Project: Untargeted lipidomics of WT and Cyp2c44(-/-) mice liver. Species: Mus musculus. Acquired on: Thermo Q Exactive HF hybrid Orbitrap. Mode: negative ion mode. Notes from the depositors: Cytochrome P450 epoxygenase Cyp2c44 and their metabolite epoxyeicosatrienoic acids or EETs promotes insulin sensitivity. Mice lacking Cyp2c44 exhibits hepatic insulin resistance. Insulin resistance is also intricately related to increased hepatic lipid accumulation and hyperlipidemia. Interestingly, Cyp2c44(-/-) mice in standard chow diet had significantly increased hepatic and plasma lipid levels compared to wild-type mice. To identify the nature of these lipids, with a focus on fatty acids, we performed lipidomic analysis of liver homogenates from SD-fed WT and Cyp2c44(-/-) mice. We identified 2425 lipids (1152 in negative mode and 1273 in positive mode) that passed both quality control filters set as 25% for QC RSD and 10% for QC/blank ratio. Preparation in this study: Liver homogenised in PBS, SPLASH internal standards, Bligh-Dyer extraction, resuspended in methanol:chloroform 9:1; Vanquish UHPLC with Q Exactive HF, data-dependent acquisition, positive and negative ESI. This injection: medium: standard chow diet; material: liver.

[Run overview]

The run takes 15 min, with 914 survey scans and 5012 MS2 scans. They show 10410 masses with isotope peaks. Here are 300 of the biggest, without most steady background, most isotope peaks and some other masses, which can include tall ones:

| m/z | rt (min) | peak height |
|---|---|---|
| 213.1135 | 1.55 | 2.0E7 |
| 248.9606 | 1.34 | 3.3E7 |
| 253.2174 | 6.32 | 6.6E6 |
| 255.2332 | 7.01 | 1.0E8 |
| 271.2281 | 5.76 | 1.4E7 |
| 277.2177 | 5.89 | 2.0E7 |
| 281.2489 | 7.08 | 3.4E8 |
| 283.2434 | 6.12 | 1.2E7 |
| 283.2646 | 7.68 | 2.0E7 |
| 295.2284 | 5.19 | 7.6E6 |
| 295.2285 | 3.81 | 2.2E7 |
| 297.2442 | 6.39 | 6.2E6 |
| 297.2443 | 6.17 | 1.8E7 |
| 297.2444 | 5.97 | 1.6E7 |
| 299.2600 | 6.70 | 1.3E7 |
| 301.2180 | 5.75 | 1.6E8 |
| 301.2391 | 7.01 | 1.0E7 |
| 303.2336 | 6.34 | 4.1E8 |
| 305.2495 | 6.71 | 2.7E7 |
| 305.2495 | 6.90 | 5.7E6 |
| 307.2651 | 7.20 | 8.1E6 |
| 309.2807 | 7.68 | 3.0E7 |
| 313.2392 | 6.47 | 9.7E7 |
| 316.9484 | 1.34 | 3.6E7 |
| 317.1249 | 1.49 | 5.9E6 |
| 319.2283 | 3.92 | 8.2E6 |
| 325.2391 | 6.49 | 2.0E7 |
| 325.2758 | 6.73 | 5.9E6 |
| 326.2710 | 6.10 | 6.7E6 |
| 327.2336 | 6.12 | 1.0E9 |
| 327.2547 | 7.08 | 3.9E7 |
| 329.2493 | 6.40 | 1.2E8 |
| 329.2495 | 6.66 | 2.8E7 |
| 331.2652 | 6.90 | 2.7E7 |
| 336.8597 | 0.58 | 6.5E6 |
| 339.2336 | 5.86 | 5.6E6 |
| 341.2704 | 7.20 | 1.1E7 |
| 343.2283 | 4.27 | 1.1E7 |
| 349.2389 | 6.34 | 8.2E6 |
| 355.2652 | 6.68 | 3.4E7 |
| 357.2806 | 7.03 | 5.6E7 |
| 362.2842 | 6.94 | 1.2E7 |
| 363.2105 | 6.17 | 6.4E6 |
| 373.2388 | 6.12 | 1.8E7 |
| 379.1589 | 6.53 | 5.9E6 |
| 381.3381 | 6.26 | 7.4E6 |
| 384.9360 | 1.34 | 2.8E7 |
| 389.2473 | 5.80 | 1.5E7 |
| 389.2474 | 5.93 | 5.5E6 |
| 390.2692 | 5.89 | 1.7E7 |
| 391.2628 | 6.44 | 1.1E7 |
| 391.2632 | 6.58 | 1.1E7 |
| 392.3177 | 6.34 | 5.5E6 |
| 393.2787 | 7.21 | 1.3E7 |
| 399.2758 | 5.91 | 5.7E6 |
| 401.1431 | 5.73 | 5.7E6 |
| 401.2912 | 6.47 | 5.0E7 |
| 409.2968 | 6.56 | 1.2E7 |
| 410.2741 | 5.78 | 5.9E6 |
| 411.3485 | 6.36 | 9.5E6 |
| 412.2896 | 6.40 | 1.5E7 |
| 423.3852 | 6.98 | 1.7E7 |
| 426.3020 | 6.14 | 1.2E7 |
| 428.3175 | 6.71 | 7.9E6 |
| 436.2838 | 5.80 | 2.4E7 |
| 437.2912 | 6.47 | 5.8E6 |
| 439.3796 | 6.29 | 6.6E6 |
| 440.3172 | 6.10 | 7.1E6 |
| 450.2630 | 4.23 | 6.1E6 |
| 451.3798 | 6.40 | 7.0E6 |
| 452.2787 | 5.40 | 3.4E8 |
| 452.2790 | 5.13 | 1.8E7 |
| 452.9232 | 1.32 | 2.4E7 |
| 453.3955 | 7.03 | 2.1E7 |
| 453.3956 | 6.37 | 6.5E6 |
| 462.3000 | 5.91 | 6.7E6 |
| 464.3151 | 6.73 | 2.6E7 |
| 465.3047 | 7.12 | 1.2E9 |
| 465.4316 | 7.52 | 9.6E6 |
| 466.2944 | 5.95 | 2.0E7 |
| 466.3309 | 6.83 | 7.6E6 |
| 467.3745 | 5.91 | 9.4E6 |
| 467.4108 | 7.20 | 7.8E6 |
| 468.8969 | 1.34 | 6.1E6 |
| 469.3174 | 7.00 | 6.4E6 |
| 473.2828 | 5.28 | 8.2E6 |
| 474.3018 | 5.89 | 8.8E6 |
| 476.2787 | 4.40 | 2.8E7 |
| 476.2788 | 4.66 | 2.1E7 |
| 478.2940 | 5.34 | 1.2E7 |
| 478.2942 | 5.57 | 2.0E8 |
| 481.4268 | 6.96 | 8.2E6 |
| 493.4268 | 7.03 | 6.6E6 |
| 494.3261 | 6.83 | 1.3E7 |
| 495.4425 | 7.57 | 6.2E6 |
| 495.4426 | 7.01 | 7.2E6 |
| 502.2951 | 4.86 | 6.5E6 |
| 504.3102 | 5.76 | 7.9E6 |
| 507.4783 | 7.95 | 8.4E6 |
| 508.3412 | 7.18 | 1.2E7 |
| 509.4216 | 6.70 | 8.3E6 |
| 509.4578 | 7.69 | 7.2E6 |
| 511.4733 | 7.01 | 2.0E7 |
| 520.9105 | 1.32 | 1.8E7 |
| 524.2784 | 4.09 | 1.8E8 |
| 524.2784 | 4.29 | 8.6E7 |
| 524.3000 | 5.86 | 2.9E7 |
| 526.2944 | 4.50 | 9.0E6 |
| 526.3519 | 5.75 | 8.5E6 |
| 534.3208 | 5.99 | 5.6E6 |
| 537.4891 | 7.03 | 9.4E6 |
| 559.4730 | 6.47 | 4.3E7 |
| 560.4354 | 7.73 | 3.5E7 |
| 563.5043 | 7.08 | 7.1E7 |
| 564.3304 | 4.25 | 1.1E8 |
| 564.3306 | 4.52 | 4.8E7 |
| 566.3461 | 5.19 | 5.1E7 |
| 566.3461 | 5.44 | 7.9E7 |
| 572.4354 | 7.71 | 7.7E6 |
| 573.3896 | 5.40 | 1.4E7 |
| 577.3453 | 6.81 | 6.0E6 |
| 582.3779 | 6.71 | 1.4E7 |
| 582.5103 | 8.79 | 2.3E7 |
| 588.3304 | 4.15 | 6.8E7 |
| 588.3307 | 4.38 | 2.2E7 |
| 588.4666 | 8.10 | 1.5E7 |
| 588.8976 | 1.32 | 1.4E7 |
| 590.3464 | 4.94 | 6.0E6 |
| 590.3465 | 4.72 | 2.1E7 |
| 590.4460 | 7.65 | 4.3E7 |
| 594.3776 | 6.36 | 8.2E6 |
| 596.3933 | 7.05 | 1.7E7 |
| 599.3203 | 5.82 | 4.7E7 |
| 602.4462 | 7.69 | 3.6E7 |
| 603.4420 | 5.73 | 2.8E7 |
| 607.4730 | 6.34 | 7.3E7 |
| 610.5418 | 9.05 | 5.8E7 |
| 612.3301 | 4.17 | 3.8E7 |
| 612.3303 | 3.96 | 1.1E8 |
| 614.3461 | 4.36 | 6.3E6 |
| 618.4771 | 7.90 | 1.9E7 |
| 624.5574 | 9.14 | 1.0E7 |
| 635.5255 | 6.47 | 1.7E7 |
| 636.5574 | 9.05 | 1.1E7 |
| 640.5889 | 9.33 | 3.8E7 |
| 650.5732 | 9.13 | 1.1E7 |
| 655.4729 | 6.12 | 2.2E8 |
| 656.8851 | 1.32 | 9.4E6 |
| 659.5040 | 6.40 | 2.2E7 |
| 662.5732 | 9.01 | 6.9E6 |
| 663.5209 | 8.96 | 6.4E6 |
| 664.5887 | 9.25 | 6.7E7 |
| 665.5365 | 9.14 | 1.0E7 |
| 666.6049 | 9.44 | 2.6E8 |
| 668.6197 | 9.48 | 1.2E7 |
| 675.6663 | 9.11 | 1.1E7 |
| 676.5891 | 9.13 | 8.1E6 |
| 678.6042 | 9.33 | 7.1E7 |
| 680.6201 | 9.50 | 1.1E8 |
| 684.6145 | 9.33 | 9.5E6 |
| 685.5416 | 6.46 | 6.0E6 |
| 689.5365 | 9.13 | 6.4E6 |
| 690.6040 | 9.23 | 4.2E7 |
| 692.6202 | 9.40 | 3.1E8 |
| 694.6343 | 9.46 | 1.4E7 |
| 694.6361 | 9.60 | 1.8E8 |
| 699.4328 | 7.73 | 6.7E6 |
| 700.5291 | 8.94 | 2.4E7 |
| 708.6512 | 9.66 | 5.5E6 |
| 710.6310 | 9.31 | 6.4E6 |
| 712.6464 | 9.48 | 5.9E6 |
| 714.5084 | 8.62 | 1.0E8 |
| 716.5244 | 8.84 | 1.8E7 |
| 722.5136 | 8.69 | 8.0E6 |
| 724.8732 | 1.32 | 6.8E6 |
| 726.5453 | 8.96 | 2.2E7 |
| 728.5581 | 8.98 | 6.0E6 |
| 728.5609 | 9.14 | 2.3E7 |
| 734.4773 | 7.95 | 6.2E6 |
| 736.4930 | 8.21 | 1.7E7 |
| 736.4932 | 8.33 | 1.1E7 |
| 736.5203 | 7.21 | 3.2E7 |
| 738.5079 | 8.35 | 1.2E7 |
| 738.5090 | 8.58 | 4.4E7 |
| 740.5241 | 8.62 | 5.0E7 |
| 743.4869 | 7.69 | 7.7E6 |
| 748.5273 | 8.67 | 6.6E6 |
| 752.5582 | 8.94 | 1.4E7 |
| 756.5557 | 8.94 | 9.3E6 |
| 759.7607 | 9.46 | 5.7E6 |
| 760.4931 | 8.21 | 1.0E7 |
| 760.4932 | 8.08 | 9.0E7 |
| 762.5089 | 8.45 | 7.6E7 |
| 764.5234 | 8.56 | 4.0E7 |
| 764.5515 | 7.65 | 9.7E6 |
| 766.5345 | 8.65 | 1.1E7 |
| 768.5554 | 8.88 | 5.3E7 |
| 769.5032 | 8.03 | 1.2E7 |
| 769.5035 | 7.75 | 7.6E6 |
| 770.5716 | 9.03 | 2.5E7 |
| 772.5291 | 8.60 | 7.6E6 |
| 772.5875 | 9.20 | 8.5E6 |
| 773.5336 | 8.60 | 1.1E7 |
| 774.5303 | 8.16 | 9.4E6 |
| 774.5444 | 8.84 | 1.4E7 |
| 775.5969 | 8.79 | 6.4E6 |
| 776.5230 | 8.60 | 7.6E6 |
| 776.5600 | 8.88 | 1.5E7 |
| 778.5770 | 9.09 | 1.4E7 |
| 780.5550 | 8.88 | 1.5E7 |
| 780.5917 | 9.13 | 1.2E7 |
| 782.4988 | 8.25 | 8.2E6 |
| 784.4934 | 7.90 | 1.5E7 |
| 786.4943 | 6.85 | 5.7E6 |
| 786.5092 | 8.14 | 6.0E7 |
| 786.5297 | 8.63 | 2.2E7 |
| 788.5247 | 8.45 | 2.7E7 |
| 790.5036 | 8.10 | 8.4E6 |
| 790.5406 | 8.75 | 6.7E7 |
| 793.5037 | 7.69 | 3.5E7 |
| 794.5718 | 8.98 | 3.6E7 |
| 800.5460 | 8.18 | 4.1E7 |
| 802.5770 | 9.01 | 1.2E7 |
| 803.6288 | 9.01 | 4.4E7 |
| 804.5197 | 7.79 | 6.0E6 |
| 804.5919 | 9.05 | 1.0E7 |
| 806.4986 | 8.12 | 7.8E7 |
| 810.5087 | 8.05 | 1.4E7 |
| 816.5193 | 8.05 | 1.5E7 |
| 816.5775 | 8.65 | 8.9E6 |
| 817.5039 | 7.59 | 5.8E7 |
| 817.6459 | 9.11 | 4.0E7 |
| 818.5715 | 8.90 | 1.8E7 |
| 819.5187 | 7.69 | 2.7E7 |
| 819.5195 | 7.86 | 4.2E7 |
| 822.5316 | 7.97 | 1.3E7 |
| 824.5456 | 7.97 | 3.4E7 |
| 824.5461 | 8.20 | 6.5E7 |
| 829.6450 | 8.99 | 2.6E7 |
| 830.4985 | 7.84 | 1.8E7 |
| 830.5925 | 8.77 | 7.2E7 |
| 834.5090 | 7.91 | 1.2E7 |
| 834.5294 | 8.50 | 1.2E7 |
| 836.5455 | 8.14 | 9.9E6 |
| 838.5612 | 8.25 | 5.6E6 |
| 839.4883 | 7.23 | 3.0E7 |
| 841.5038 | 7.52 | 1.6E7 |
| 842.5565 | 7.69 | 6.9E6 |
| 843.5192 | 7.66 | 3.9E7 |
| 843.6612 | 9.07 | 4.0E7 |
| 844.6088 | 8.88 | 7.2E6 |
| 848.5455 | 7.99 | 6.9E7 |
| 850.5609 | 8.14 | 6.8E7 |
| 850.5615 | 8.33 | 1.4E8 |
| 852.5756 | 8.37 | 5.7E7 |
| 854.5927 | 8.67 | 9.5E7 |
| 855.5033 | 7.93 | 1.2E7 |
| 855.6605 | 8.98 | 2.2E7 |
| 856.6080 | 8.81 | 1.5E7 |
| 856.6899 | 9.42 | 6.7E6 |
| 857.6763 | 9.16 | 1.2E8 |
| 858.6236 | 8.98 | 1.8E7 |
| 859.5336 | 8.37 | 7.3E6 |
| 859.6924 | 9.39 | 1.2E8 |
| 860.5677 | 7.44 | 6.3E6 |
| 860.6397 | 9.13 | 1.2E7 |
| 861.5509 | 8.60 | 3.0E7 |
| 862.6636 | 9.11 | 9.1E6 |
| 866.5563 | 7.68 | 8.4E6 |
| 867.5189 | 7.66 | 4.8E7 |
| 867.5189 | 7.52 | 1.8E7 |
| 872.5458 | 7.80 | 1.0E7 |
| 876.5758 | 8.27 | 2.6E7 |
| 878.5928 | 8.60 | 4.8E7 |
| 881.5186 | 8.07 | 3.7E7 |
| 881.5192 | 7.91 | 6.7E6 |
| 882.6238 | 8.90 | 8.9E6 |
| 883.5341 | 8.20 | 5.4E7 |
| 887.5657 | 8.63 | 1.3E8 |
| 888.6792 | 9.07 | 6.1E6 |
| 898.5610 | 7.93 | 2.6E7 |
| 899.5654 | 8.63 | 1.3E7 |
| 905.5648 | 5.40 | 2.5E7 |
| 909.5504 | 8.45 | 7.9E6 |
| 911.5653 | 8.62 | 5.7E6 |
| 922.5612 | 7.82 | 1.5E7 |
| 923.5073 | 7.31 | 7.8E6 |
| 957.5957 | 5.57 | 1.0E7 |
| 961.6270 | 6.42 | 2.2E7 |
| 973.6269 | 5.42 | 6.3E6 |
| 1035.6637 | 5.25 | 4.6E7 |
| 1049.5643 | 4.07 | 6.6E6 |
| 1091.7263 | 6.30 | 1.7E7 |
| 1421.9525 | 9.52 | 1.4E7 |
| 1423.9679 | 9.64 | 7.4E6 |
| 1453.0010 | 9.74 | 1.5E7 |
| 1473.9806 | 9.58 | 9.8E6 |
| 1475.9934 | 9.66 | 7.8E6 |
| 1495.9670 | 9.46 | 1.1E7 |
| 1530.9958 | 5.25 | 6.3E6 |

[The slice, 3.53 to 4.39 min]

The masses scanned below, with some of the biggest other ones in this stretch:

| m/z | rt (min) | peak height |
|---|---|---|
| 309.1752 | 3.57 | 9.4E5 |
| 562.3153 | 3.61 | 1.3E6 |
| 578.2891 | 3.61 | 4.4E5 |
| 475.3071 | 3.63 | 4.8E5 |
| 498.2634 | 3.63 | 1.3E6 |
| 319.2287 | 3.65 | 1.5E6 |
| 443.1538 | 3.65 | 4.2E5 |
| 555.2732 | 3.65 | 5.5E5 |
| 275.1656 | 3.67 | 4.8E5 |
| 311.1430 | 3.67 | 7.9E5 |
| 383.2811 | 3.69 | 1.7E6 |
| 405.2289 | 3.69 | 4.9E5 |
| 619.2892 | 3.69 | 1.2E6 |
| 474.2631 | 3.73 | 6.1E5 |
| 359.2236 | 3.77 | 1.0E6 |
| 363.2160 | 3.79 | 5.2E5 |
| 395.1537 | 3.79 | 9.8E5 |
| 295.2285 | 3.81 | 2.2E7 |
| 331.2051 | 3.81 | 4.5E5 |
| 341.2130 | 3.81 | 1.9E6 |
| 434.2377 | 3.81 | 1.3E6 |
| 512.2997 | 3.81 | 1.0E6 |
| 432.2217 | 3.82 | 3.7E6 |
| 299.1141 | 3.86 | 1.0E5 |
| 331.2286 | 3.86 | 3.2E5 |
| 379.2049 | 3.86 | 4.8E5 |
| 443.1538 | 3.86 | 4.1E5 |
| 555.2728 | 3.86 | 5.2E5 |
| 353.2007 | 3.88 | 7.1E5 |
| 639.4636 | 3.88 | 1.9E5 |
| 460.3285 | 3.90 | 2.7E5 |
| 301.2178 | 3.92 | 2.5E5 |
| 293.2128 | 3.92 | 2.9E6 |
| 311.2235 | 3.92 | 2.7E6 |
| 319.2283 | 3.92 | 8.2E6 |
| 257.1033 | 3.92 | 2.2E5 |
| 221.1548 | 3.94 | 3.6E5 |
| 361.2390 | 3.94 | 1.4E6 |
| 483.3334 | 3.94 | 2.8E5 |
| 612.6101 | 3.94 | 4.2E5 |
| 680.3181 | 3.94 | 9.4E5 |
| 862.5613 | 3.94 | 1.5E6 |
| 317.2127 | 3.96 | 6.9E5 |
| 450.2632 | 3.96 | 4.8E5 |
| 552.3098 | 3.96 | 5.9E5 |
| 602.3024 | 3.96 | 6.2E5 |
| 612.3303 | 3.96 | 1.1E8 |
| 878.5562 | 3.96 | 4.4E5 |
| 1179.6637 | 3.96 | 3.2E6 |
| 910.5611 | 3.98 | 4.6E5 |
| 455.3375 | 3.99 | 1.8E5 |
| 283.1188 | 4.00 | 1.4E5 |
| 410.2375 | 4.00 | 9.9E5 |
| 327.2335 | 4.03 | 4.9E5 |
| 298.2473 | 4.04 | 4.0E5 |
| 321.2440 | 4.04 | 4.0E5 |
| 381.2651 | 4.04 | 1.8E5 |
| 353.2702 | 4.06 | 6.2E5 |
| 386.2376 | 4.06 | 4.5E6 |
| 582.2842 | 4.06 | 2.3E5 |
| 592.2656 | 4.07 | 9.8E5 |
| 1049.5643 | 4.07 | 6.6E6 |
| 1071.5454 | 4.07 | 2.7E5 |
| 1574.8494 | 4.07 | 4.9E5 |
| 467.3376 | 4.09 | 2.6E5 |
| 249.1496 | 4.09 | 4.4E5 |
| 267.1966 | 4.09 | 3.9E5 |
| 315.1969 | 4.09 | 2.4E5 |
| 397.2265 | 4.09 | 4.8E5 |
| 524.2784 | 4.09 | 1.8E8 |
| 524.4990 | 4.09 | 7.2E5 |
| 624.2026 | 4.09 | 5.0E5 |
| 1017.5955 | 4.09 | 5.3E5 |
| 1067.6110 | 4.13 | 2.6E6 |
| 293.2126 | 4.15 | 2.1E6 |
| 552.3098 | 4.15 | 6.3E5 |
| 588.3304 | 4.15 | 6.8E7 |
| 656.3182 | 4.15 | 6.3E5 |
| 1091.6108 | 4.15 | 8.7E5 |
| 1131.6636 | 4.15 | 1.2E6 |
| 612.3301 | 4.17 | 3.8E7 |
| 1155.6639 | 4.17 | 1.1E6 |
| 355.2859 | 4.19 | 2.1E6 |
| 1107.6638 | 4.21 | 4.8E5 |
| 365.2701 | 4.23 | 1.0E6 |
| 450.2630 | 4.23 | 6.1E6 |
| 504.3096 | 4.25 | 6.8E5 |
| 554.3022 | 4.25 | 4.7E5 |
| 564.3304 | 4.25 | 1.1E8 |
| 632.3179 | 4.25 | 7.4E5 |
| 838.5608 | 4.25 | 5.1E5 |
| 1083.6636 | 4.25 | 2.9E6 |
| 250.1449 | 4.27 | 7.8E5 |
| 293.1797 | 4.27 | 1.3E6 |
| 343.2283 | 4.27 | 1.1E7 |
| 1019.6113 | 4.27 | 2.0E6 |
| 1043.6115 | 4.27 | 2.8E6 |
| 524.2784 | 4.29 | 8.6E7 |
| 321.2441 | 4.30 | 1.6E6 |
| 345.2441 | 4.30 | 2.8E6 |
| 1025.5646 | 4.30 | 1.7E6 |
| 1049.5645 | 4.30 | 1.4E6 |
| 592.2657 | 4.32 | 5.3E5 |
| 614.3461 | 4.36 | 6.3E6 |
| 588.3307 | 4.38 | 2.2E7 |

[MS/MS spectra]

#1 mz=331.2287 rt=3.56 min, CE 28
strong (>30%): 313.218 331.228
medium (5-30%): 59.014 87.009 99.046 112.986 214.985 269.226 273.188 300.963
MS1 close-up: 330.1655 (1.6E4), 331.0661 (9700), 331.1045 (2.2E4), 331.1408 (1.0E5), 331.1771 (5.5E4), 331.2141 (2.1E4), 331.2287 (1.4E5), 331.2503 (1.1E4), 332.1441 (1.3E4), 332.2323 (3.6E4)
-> The ion is C21H31O3-.
Assigned peaks: 331.228 = precursor; 313.218 = C21H29O2- (H2O lost); 273.188 = C18H25O2- (C3H6O lost); 99.046 = C5H7O2-; 87.009 = C3H3O3-; 59.014 = C2H3O2-
Ranked candidates for C21H32O3 [M-H]-: oxymetholone, CC12CC(=CO)C(=O)CC1CCC1C2CCC2(C)C1CCC2(C)O 0.39; not listed 0.61

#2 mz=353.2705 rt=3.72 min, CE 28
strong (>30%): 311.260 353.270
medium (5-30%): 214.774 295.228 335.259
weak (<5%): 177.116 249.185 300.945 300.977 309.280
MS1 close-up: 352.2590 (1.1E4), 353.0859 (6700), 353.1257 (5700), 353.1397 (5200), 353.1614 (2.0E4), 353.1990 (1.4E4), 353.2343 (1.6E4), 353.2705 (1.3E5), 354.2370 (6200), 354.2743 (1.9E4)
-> The ion is C21H37O4-.
Assigned peaks: 353.270 = precursor; 335.259 = C21H35O3- (H2O lost); 311.260 = C19H35O3- (C2H2O lost); 309.280 = C20H37O2- (CO2 lost); 295.228 = C18H31O3- (C3H6O lost)

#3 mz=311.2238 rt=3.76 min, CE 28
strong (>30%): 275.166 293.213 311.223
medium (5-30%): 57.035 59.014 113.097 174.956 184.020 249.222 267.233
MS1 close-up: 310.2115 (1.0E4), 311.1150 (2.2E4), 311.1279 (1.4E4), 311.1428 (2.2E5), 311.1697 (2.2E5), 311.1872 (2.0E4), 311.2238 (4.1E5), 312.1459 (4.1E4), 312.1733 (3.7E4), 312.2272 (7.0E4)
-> C18H31O4-; most likely C18H32O4 as [M-H]-. No structure assigned. Likely class: Fatty Acyls.
Assigned peaks: 311.223 = precursor; 293.213 = C18H29O3- (H2O lost); 267.233 = C17H31O2- (CO2 lost); 249.222 = C17H29O- (CH2O3 lost); 113.097 = C7H13O-; 59.014 = C2H3O2-; 57.035 = C3H5O-

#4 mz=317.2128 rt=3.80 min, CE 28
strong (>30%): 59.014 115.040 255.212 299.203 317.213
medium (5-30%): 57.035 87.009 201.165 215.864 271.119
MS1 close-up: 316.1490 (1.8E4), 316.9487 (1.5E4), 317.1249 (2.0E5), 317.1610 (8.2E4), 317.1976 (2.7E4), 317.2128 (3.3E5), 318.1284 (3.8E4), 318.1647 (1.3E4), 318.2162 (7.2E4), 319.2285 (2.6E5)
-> The ion is C20H29O3-.
Assigned peaks: 317.213 = precursor; 299.203 = C20H27O2- (H2O lost); 255.212 = C19H27- (CH2O3 lost); 201.165 = C15H21-; 115.040 = C5H7O3-; 87.009 = C3H3O3-; 59.014 = C2H3O2-; 57.035 = C3H5O-

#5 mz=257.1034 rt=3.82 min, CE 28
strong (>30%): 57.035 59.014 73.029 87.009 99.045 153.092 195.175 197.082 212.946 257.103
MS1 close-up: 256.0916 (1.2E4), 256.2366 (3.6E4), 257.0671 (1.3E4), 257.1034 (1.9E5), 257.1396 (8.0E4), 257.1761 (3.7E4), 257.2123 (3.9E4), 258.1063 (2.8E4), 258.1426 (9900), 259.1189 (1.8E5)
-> The ion is C12H17O6-.
Assigned peaks: 257.103 = precursor; 197.082 = C10H13O4- (C2H4O2 lost); 153.092 = C9H13O2-; 99.045 = C5H7O2-; 87.009 = C3H3O3-; 73.029 = C3H5O2-; 59.014 = C2H3O2-; 57.035 = C3H5O-

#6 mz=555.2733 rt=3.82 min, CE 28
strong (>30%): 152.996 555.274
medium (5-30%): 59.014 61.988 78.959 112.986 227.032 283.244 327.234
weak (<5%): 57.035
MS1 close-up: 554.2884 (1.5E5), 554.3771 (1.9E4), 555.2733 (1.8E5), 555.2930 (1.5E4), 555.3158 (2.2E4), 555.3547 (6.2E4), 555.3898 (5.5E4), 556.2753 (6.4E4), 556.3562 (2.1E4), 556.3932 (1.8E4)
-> [M-H]- of LPG 22:6, C28H45O9P (rule-based lipid annotation). Double-bond position and branching are not determined.
Assigned peaks: 555.274 = precursor; 327.234 = C22H31O2-; 283.244 = C21H31-; 152.996 = C3H6O5P-; 78.959 = O3P-; 59.014 = C2H3O2-; 57.035 = C3H5O-

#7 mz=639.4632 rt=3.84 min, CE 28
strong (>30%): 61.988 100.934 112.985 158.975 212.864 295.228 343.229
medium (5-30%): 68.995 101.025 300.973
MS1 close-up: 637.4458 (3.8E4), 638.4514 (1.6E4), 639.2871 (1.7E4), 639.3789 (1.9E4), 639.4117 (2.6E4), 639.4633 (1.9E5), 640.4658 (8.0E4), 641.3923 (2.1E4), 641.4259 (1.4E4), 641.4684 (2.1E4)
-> Ion formula probably C40H63O6-. This ion alone may not settle the call. Some main peaks are unassigned, so the spectrum may be mixed.

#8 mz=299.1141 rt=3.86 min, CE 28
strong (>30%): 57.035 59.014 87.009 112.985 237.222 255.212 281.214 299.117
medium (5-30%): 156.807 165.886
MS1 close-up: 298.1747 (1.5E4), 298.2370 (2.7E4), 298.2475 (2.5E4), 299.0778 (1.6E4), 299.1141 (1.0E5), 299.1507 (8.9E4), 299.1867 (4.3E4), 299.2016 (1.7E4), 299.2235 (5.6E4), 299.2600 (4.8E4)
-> The ion is C14H19O7-. The spectrum may be mixed.

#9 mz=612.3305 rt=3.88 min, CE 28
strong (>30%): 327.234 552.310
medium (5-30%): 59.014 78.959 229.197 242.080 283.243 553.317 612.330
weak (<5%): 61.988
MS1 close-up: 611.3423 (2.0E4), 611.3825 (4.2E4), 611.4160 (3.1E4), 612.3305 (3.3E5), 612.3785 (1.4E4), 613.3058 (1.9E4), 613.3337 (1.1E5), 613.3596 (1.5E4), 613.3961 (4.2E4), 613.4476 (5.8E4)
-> [M+HCOO]- of LPC 22:6, C30H50NO7P (rule-based lipid annotation). The chain is known only by its carbons and double bonds.
Assigned peaks: 612.330 = precursor; 553.317 = C29H48NO7P-•; 552.310 = C29H47NO7P- (C2H4O2 lost); 327.234 = C22H31O2-; 283.243 = C21H31-; 242.080 = C7H17NO6P-; 229.197 = C17H25-; 78.959 = O3P-; 59.014 = C2H3O2-

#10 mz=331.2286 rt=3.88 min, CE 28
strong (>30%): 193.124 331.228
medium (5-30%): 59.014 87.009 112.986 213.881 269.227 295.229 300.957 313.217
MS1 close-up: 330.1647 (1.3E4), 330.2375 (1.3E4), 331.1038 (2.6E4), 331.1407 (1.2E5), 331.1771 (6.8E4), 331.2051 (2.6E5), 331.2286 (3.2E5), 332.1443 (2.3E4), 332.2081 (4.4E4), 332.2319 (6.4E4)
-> A weak lead: FA 21:5;O, C21H32O3, [M-H]-. The spectrum may be mixed.
Assigned peaks: 331.228 = precursor; 313.217 = C21H29O2- (H2O lost); 269.227 = C20H29- (CH2O3 lost); 193.124 = C12H17O2-; 87.009 = C3H3O3-; 59.014 = C2H3O2-

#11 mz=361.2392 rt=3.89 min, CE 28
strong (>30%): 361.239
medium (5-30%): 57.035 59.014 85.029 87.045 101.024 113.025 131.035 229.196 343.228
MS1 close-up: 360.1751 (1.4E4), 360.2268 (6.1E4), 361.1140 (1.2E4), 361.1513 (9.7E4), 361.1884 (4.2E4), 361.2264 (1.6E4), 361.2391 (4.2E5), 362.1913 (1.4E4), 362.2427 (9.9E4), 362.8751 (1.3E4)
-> The ion is C22H33O4-.
Assigned peaks: 361.239 = precursor; 343.228 = C22H31O3- (H2O lost); 229.196 = C17H25-; 131.035 = C5H7O4-; 113.025 = C5H5O3-; 101.024 = C4H5O3-; 87.045 = C4H7O2-; 85.029 = C4H5O2-; 59.014 = C2H3O2-; 57.035 = C3H5O-

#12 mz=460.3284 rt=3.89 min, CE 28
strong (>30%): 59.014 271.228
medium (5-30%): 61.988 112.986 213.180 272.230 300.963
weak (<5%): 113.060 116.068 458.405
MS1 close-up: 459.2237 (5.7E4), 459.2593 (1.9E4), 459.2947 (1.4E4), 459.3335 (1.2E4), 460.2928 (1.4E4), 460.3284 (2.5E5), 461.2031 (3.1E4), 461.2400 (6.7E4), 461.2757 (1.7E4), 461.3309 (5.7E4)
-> The ion is C24H46NO7-. Likely class: Fatty Acyls.
Assigned peaks: 271.228 = C16H31O3-; 113.060 = C6H9O2-; 59.014 = C2H3O2-

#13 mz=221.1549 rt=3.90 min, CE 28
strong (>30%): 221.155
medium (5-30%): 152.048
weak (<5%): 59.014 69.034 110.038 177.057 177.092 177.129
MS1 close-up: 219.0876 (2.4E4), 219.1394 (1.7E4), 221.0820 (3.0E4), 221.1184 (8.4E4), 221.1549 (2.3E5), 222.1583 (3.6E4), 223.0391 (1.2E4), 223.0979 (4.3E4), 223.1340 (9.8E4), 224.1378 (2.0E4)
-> Ion formula probably C14H21O2-. A better scan would help confirm this.

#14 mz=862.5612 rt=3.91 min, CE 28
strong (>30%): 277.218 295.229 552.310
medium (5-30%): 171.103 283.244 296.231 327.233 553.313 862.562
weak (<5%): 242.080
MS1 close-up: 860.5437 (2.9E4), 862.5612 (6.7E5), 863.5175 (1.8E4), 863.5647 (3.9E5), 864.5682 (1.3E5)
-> Likely the lipid PC 40:7;O2 (C48H82NO10P, [M-H]-).
Assigned peaks: 862.562 = precursor; 552.310 = C29H47NO7P-; 327.233 = C22H31O2-; 295.229 = C18H31O3-; 283.244 = C21H31-; 277.218 = C18H29O2-; 171.103 = C9H15O3-

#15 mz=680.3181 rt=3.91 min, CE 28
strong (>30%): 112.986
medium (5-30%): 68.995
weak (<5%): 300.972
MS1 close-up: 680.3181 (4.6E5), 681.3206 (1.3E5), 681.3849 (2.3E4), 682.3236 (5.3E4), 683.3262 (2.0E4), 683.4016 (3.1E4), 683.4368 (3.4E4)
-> Comes out with scan 9, and together they fit one molecule, C30H50NO7P, as [M+HCOO]- there and [M+HCOO+HCOONa]- here. The ion is then C32H52NNaO11P-.
Assigned peaks: 300.972 = C8H7NaO9P-; 112.986 = C2H2NaO4-; 68.995 = CH2NaO2-

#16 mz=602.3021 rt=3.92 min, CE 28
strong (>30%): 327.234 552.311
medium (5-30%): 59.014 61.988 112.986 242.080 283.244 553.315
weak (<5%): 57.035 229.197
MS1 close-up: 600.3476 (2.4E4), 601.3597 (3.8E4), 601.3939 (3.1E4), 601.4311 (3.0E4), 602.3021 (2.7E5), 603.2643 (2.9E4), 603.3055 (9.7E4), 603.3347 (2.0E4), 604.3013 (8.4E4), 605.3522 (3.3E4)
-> Elutes with scan 9, and together they fit one molecule, C30H50NO7P, as [M+HCOO]- there and [M+Cl]- here. So this ion is probably C30H50ClNO7P-.

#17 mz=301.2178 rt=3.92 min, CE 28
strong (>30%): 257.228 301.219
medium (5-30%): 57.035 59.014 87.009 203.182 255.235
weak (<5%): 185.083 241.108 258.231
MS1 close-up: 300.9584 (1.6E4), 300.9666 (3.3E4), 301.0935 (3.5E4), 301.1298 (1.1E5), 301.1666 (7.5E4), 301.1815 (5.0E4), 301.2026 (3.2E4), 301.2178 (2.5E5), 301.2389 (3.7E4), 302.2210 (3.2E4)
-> Likely the lipid FA 20:5 (C20H30O2, [M-H]-). The spectrum may be mixed.
Assigned peaks: 301.219 = precursor; 257.228 = C19H29- (CO2 lost); 203.182 = C15H23- (C5H6O2 lost); 59.014 = C2H3O2-; 57.035 = C3H5O-

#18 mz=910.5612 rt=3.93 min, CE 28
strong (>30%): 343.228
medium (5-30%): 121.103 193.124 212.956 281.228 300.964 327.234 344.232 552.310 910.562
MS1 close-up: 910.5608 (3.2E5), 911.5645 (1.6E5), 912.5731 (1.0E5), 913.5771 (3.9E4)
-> A weak lead: PE 46:11, C51H80NO8P, [M+HCOO]-.
Assigned peaks: 910.562 = precursor; 552.310 = C29H47NO7P-; 343.228 = C22H31O3-; 327.234 = C22H31O2-; 281.228 = C21H29-; 193.124 = C12H17O2-; 121.103 = C9H13-

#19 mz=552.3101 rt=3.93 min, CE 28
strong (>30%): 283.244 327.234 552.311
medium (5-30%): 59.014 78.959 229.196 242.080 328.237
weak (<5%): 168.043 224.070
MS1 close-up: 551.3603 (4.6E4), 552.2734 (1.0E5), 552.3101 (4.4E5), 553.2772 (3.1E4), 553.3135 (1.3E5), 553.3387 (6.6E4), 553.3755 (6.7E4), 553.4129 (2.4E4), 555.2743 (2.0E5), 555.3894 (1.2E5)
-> Elutes with scan 9, which has this ion among its fragments, so it may be a piece formed before the scan. From this scan alone: The ion is C29H47NO7P-. Likely class: Glycerophospholipids.
Assigned peaks: 552.311 = precursor; 327.234 = C22H31O2-; 283.244 = C21H31-; 242.080 = C7H17NO6P-; 229.196 = C17H25-; 224.070 = C7H15NO5P-; 168.043 = C4H11NO4P-; 78.959 = O3P-; 59.014 = C2H3O2-

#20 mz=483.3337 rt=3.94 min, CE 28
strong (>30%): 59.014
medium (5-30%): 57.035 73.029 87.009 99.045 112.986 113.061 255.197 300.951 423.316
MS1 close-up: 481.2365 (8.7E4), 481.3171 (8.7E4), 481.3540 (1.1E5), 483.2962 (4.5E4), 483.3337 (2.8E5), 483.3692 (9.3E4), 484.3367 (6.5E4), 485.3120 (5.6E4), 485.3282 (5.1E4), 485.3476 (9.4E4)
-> Ion formula probably C27H47O7-. A better scan would help confirm this.
Assigned peaks: 255.197 = C15H27O3-; 113.061 = C6H9O2-; 99.045 = C5H7O2-; 87.009 = C3H3O3-; 73.029 = C3H5O2-; 59.014 = C2H3O2-; 57.035 = C3H5O-

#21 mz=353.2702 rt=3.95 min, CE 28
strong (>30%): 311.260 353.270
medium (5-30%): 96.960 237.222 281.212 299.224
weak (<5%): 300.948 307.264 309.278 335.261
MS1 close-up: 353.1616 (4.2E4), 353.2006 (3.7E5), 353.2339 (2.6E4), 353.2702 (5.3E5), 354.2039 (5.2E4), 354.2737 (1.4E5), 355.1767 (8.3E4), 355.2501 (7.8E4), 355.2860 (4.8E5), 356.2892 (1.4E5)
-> The ion is C21H37O4-.
Assigned peaks: 353.270 = precursor; 335.261 = C21H35O3- (H2O lost); 311.260 = C19H35O3- (C2H2O lost); 307.264 = C20H35O2- (CH2O2 lost); 299.224 = C17H31O4- (C4H6 lost); 281.212 = C17H29O3- (C4H8O lost); 237.222 = C16H29O-

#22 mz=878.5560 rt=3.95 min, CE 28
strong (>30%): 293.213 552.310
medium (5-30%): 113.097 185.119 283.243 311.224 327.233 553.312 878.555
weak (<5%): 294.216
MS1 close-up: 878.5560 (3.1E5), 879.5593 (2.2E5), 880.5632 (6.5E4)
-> Ion formula probably C48H81NO11P-.
Assigned peaks: 878.555 = precursor; 552.310 = C29H47NO7P-; 327.233 = C22H31O2-; 311.224 = C18H31O4-; 293.213 = C18H29O3-; 283.243 = C21H31-; 185.119 = C10H17O3-; 113.097 = C7H13O-

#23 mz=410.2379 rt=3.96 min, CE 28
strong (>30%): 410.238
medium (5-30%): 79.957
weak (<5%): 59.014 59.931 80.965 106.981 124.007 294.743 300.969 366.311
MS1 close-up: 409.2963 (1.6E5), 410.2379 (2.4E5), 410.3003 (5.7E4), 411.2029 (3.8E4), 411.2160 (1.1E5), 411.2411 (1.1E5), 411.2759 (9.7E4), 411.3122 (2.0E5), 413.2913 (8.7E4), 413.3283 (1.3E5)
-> A weak lead: FA 20:4 amide of taurine, C22H37NO4S, [M-H]-.
Assigned peaks: 410.238 = precursor; 124.007 = C2H6NO3S-; 106.981 = C2H3O3S-; 80.965 = HO3S-; 59.014 = C2H3O2-

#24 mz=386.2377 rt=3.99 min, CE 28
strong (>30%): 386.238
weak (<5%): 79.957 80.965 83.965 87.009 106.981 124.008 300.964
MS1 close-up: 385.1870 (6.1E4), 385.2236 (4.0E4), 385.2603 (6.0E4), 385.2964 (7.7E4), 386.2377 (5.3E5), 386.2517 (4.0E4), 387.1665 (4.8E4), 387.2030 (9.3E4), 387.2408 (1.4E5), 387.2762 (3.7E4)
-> A weak lead: FA 18:2 amide of taurine, C20H37NO4S, [M-H]-.
Assigned peaks: 386.238 = precursor; 124.008 = C2H6NO3S-; 106.981 = C2H3O3S-; 87.009 = C3H3O3-; 80.965 = HO3S-

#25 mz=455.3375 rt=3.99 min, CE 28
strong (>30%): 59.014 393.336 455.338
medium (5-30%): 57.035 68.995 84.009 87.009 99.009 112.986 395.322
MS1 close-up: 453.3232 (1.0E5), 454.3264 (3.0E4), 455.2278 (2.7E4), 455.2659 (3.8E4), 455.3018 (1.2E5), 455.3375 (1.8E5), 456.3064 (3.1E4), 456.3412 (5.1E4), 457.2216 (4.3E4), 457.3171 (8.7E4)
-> C26H47O6-; most likely C26H48O6 as [M-H]-. No structure assigned. The spectrum may be mixed.
Assigned peaks: 455.338 = precursor; 393.336 = C25H45O3- (CH2O3 lost); 99.009 = C4H3O3-; 87.009 = C3H3O3-; 59.014 = C2H3O2-; 57.035 = C3H5O-

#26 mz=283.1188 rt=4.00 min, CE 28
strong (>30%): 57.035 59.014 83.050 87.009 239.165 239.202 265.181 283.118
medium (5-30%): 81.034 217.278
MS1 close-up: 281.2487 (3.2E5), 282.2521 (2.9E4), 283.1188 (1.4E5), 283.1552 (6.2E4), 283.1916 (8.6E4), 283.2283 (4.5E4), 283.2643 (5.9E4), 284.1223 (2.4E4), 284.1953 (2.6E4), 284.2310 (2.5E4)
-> Ion formula probably C14H19O6-. The call may need more than this one scan. The spectrum may be mixed.
Assigned peaks: 283.118 = precursor; 87.009 = C3H3O3-; 83.050 = C5H7O-; 81.034 = C5H5O-; 59.014 = C2H3O2-; 57.035 = C3H5O-

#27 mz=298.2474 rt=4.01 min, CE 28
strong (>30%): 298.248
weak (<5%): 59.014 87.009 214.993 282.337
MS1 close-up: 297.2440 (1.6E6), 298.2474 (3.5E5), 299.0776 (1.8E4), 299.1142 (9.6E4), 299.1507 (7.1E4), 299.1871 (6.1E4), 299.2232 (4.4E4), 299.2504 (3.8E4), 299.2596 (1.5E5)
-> The ion is C18H33O3-. The selected precursor is its M+1 isotope peak.

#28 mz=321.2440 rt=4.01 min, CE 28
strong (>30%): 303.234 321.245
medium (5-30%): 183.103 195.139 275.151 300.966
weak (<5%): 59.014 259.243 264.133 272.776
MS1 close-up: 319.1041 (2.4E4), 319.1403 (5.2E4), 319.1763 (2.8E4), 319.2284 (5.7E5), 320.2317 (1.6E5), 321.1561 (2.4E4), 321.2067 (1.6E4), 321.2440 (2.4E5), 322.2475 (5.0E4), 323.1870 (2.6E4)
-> C20H33O3-; most likely C20H34O3 as [M-H]-. No structure assigned.
Assigned peaks: 321.245 = precursor; 303.234 = C20H31O2- (H2O lost); 259.243 = C19H31- (CH2O3 lost); 195.139 = C12H19O2-; 183.103 = C10H15O3-; 59.014 = C2H3O2-

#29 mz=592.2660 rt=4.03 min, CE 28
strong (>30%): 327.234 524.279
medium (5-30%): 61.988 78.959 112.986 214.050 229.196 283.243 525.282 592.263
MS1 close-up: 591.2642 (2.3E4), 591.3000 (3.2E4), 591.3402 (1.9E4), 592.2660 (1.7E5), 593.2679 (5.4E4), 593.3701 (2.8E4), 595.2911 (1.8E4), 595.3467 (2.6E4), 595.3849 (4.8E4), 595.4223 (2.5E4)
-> The ion is C28H44NNaO9P-. This ion alone may not settle the call.
Assigned peaks: 592.263 = precursor; 327.234 = C22H31O2-; 283.243 = C21H31-; 229.196 = C17H25-; 112.986 = C2H2NaO4-; 78.959 = O3P-

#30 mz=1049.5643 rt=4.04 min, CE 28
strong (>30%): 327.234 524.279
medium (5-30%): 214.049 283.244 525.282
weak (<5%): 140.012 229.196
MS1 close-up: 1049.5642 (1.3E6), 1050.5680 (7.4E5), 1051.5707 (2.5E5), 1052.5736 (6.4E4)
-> Ion formula probably C54H87N2O14P2-. Some main peaks are unassigned, so the spectrum may be mixed.

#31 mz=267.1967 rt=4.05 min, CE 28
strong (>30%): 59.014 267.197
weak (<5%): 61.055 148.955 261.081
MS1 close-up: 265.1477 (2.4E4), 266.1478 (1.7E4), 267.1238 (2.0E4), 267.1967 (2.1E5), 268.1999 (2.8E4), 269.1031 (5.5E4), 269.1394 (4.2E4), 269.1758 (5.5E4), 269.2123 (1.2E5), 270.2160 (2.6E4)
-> The ion is C16H27O3-.
Assigned peaks: 267.197 = precursor; 59.014 = C2H3O2-

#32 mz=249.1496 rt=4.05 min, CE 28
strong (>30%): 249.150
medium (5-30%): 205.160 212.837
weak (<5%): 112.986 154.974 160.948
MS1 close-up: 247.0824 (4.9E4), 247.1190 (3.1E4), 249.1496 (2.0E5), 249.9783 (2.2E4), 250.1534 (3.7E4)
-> C15H21O3-; most likely C15H22O3 as [M-H]-. No structure assigned.
Assigned peaks: 249.150 = precursor; 205.160 = C14H21O- (CO2 lost)
Ranked candidates for C15H22O3 [M-H]-: CC1CCC2C(C(=O)O)=CC3(O)CC(C)(C)CC123 0.26; not listed 0.74

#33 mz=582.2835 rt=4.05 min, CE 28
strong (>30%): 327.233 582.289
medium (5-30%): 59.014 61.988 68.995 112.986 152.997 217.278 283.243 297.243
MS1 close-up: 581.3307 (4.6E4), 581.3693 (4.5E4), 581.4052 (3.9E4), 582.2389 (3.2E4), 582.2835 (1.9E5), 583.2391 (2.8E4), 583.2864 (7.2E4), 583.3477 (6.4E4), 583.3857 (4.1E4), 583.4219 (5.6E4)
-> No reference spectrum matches. Formula: undetermined. Fragments with one fitting formula: 59.014 C2H3O2-.

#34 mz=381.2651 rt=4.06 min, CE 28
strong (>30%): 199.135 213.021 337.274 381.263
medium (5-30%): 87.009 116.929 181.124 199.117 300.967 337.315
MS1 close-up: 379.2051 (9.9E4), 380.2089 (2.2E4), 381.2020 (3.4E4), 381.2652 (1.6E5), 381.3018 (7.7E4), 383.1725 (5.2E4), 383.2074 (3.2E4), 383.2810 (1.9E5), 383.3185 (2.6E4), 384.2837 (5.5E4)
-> The ion is C22H37O5-.
Assigned peaks: 381.263 = precursor; 337.274 = C21H37O3- (CO2 lost); 199.135 = C11H19O3-; 181.124 = C11H17O2-; 87.009 = C3H3O3-

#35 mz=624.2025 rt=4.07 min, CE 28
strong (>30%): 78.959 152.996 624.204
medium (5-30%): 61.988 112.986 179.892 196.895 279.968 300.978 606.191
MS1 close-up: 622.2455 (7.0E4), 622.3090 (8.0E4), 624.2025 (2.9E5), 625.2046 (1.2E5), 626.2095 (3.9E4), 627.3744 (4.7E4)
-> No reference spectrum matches. Formula: undetermined. Neutral losses: H2O to 606.191.

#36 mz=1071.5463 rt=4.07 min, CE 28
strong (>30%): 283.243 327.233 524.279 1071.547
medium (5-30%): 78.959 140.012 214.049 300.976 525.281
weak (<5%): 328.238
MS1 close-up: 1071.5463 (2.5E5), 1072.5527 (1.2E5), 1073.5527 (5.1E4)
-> Ion formula probably C54H86N2NaO14P2-. This ion alone may not settle the call.
Assigned peaks: 1071.547 = precursor; 78.959 = O3P-

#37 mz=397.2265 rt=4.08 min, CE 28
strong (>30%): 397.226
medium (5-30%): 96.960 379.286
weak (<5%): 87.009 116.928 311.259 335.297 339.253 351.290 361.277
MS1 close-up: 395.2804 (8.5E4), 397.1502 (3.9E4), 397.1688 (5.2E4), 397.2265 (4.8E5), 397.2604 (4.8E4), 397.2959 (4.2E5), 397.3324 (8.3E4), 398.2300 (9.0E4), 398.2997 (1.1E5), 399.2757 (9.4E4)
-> Ion formula probably C18H37O7S-. The spectrum may be mixed.

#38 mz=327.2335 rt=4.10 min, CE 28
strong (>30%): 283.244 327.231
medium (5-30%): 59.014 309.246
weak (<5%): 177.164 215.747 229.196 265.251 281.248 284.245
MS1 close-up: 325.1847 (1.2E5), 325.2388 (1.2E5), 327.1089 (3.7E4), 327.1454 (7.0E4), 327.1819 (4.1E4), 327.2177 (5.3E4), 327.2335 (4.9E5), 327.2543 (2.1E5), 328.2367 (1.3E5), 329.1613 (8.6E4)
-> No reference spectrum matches. Ranked ion formulas (unconfirmed): C22H31O2-, score 0.70. The first would be C22H32O2 as [M-H]-. If C22H31O2-: fragments: 283.244 C21H31-, 229.196 C17H25-, 59.014 C2H3O2-. Neutral losses: CO2 to 283.244.

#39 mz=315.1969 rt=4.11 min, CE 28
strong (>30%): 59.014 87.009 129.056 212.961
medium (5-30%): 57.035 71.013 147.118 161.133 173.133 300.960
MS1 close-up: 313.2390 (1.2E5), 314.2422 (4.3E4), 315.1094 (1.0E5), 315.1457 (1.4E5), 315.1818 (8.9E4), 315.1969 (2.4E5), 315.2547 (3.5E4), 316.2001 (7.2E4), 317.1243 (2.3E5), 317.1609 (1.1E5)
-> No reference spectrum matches. Formula: undetermined. Fragments with one fitting formula: 173.133 C13H17-, 147.118 C11H15-, 129.056 C6H9O3-, 87.009 C3H3O3-, 59.014 C2H3O2-, 57.035 C3H5O-. The spectrum may be mixed.

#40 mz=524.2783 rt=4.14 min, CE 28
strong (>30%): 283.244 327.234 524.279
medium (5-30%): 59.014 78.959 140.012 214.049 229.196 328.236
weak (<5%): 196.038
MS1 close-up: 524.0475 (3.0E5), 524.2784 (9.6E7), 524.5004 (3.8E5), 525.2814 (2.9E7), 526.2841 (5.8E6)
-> Level 3: LPE 22:6 | C27H44NO7P | [M-H]-. The chain is known only by its carbons and double bonds.
Assigned peaks: 524.279 = precursor; 327.234 = C22H31O2-; 283.244 = C21H31-; 229.196 = C17H25-; 214.049 = C5H13NO6P-; 196.038 = C5H11NO5P-; 140.012 = C2H7NO4P-; 78.959 = O3P-; 59.014 = C2H3O2-

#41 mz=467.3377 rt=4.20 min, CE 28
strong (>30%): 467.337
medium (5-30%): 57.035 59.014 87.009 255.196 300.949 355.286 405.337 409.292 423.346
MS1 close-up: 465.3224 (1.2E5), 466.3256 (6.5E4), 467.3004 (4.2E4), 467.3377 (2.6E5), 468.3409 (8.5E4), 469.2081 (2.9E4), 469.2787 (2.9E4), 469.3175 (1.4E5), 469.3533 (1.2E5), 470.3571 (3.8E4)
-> C27H47O6-; most likely C27H48O6 as [M-H]-. No structure assigned.
Assigned peaks: 467.337 = precursor; 405.337 = C26H45O3- (CH2O3 lost); 355.286 = C21H39O4-; 255.196 = C15H27O3-; 87.009 = C3H3O3-; 59.014 = C2H3O2-; 57.035 = C3H5O-

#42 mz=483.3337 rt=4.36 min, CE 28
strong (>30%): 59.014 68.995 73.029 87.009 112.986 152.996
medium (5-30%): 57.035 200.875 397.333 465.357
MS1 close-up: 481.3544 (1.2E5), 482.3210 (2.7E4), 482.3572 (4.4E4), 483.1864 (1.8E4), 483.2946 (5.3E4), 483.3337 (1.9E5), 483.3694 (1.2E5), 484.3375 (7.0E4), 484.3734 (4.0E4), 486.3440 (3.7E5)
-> Ion formula probably C27H47O7-. A better scan would help confirm this. The spectrum may be mixed.

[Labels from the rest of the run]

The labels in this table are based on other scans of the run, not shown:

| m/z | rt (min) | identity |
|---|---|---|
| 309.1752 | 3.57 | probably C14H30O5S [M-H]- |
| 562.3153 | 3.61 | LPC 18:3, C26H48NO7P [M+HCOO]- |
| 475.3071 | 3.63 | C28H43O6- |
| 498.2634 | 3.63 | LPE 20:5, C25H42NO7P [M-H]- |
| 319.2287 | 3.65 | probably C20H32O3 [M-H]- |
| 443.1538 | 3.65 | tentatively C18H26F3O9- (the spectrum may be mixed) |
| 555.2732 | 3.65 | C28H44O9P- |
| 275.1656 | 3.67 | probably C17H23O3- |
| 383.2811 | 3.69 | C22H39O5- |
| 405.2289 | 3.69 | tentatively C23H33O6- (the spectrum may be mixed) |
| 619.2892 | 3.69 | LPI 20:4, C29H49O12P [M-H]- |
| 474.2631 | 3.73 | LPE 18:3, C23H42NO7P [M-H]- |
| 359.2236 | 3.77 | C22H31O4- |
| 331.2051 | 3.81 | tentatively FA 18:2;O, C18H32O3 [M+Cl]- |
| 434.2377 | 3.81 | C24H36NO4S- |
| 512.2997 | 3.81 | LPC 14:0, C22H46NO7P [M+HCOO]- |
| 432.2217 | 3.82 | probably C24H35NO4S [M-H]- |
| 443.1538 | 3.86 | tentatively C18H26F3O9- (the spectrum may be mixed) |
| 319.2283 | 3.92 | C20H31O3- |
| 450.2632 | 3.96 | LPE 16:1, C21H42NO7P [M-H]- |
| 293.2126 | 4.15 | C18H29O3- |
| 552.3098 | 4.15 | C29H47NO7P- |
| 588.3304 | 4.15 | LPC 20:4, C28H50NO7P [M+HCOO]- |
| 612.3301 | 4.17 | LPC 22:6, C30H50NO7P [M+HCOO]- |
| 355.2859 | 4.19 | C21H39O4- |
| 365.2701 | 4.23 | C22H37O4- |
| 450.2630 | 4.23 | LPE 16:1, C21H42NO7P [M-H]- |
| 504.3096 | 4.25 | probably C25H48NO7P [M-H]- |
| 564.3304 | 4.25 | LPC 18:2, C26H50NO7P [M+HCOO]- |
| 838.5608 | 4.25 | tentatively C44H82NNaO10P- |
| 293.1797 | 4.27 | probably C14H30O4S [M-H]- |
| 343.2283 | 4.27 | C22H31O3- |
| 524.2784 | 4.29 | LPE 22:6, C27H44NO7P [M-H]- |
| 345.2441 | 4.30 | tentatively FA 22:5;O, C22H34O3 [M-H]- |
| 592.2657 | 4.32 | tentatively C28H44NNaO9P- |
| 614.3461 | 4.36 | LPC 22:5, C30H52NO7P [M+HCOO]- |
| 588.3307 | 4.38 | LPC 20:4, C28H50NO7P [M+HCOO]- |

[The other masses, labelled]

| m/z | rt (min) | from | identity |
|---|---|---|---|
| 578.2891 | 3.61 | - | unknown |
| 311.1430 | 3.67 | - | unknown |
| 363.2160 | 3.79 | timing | probably [M-H+HCOONa]- of the molecule that gives 331.2051 (tentatively FA 18:2;O) |
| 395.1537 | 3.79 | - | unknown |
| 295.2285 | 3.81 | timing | probably [M-H]- of the molecule that gives 331.2051 (tentatively FA 18:2;O) |
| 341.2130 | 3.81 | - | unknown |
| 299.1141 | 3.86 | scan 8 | probably C14H19O7- (the spectrum may be mixed) |
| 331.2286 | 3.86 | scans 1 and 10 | tentatively FA 21:5;O, C21H32O3 [M-H]- (the spectrum may be mixed) |
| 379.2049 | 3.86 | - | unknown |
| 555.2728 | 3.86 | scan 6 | LPG 22:6, C28H45O9P [M-H]- |
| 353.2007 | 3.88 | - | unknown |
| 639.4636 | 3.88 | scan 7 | tentatively C40H63O6- (the spectrum may be mixed) |
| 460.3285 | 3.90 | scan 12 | C24H46NO7- |
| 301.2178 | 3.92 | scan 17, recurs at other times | likely FA 20:5, C20H30O2 [M-H]- (the spectrum may be mixed) (perhaps background, or a peak's tail) |
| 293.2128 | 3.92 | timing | probably [M-H-H2O]- of the molecule that gives 311.2235 (C18H32O4) |
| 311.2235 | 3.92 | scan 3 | probably C18H32O4 [M-H]- |
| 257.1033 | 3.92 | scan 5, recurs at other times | C12H17O6- (perhaps background, or a peak's tail) |
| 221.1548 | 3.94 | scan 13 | tentatively C14H21O2- |
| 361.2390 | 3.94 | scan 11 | C22H33O4- |
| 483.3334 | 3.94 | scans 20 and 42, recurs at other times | tentatively C27H47O7- (perhaps background, or a peak's tail) |
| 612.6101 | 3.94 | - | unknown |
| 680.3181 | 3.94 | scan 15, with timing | probably [M+HCOO+HCOONa]- of the molecule that gives 612.3303 (LPC 22:6) |
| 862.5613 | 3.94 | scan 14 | likely PC 40:7;O2, C48H82NO10P [M-H]- |
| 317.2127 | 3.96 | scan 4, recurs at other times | C20H29O3- (perhaps background, or a peak's tail) |
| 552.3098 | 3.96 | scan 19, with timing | C29H47NO7P-, probably an in-source fragment of the molecule that gives 612.3303 (LPC 22:6) |
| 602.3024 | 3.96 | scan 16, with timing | probably [M+Cl]- of the molecule that gives 612.3303 (LPC 22:6) |
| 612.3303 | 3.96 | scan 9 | LPC 22:6, C30H50NO7P [M+HCOO]- |
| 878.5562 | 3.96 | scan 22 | tentatively C48H81NO11P- |
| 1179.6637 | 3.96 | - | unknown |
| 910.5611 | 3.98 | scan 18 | tentatively PE 46:11, C51H80NO8P [M+HCOO]- |
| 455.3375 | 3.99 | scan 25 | probably C26H48O6 [M-H]- (the spectrum may be mixed) |
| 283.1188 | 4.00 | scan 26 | tentatively C14H19O6- (the spectrum may be mixed) |
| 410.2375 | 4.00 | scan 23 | tentatively FA 20:4 amide of taurine, C22H37NO4S [M-H]- |
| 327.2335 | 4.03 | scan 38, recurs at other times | unknown (perhaps background, or a peak's tail) |
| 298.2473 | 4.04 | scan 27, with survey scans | probably an isotope peak of 297.2440 |
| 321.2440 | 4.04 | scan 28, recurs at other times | probably C20H34O3 [M-H]- (perhaps background, or a peak's tail) |
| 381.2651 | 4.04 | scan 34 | C22H37O5- |
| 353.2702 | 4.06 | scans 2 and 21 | C21H37O4- |
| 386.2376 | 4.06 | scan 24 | tentatively FA 18:2 amide of taurine, C20H37NO4S [M-H]- |
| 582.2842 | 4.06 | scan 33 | unknown |
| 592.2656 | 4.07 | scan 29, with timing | probably [M-H+HCOONa]- of the molecule that gives 524.2784 (LPE 22:6) |
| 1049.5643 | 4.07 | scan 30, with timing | probably [2M-H]- of the molecule that gives 524.2784 (LPE 22:6) |
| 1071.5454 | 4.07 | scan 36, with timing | probably [2M+Na-2H]- of the molecule that gives 524.2784 (LPE 22:6) |
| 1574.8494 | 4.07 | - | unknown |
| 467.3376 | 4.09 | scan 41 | probably C27H48O6 [M-H]- |
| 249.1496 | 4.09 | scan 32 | probably C15H22O3 [M-H]- |
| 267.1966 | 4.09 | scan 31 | C16H27O3- |
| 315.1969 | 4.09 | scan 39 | unknown |
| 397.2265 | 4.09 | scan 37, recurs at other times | tentatively C18H37O7S- (the spectrum may be mixed) (perhaps background, or a peak's tail) |
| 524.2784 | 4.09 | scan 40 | LPE 22:6, C27H44NO7P [M-H]- |
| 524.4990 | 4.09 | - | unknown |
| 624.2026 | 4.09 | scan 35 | unknown |
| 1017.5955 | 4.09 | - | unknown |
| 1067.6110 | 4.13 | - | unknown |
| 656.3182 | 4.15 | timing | probably [M+HCOO+HCOONa]- of the molecule that gives 588.3304 (LPC 20:4) |
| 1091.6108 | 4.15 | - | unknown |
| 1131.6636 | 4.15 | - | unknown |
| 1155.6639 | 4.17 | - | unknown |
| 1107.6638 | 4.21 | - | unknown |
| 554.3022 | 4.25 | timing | probably [M+Cl]- of the molecule that gives 564.3304 (LPC 18:2) |
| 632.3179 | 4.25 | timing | probably [M+HCOO+HCOONa]- of the molecule that gives 564.3304 (LPC 18:2) |
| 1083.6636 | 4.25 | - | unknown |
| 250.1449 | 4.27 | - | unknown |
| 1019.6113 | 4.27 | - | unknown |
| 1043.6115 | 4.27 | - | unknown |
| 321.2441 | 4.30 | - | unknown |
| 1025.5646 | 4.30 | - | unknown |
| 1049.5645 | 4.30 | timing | probably [2M-H]- of the molecule that gives 524.2784 (LPE 22:6) |

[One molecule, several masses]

- At 3.81 min, 3 masses probably come from one molecule, tentatively FA 18:2;O (C18H32O3): 331.2051 [M+Cl]-, 295.2285 [M-H]- and 363.2160 [M-H+HCOONa]-.
- At 3.92 min, 2 masses probably come from one molecule, C18H32O4: 311.2235 [M-H]- and 293.2128 [M-H-H2O]-.
- At 3.96 min, 4 masses probably come from one molecule, LPC 22:6 (C30H50NO7P): 612.3303 [M+HCOO]-, 602.3024 [M+Cl]-, 680.3181 [M+HCOO+HCOONa]- and 552.3098 fragment.
- At 4.09 min, 4 masses probably come from one molecule, LPE 22:6 (C27H44NO7P): 524.2784 [M-H]-, 592.2656 [M-H+HCOONa]-, 1049.5643 [2M-H]- and 1071.5454 [2M+Na-2H]-.
- At 4.15 min, 2 masses probably come from one molecule, LPC 20:4 (C28H50NO7P): 588.3304 [M+HCOO]- and 656.3182 [M+HCOO+HCOONa]-.
- At 4.25 min, 3 masses probably come from one molecule, LPC 18:2 (C26H50NO7P): 564.3304 [M+HCOO]-, 554.3022 [M+Cl]- and 632.3179 [M+HCOO+HCOONa]-.
- At 4.29 min, 2 masses probably come from one molecule, LPE 22:6 (C27H44NO7P): 524.2784 [M-H]- and 1049.5645 [2M-H]-.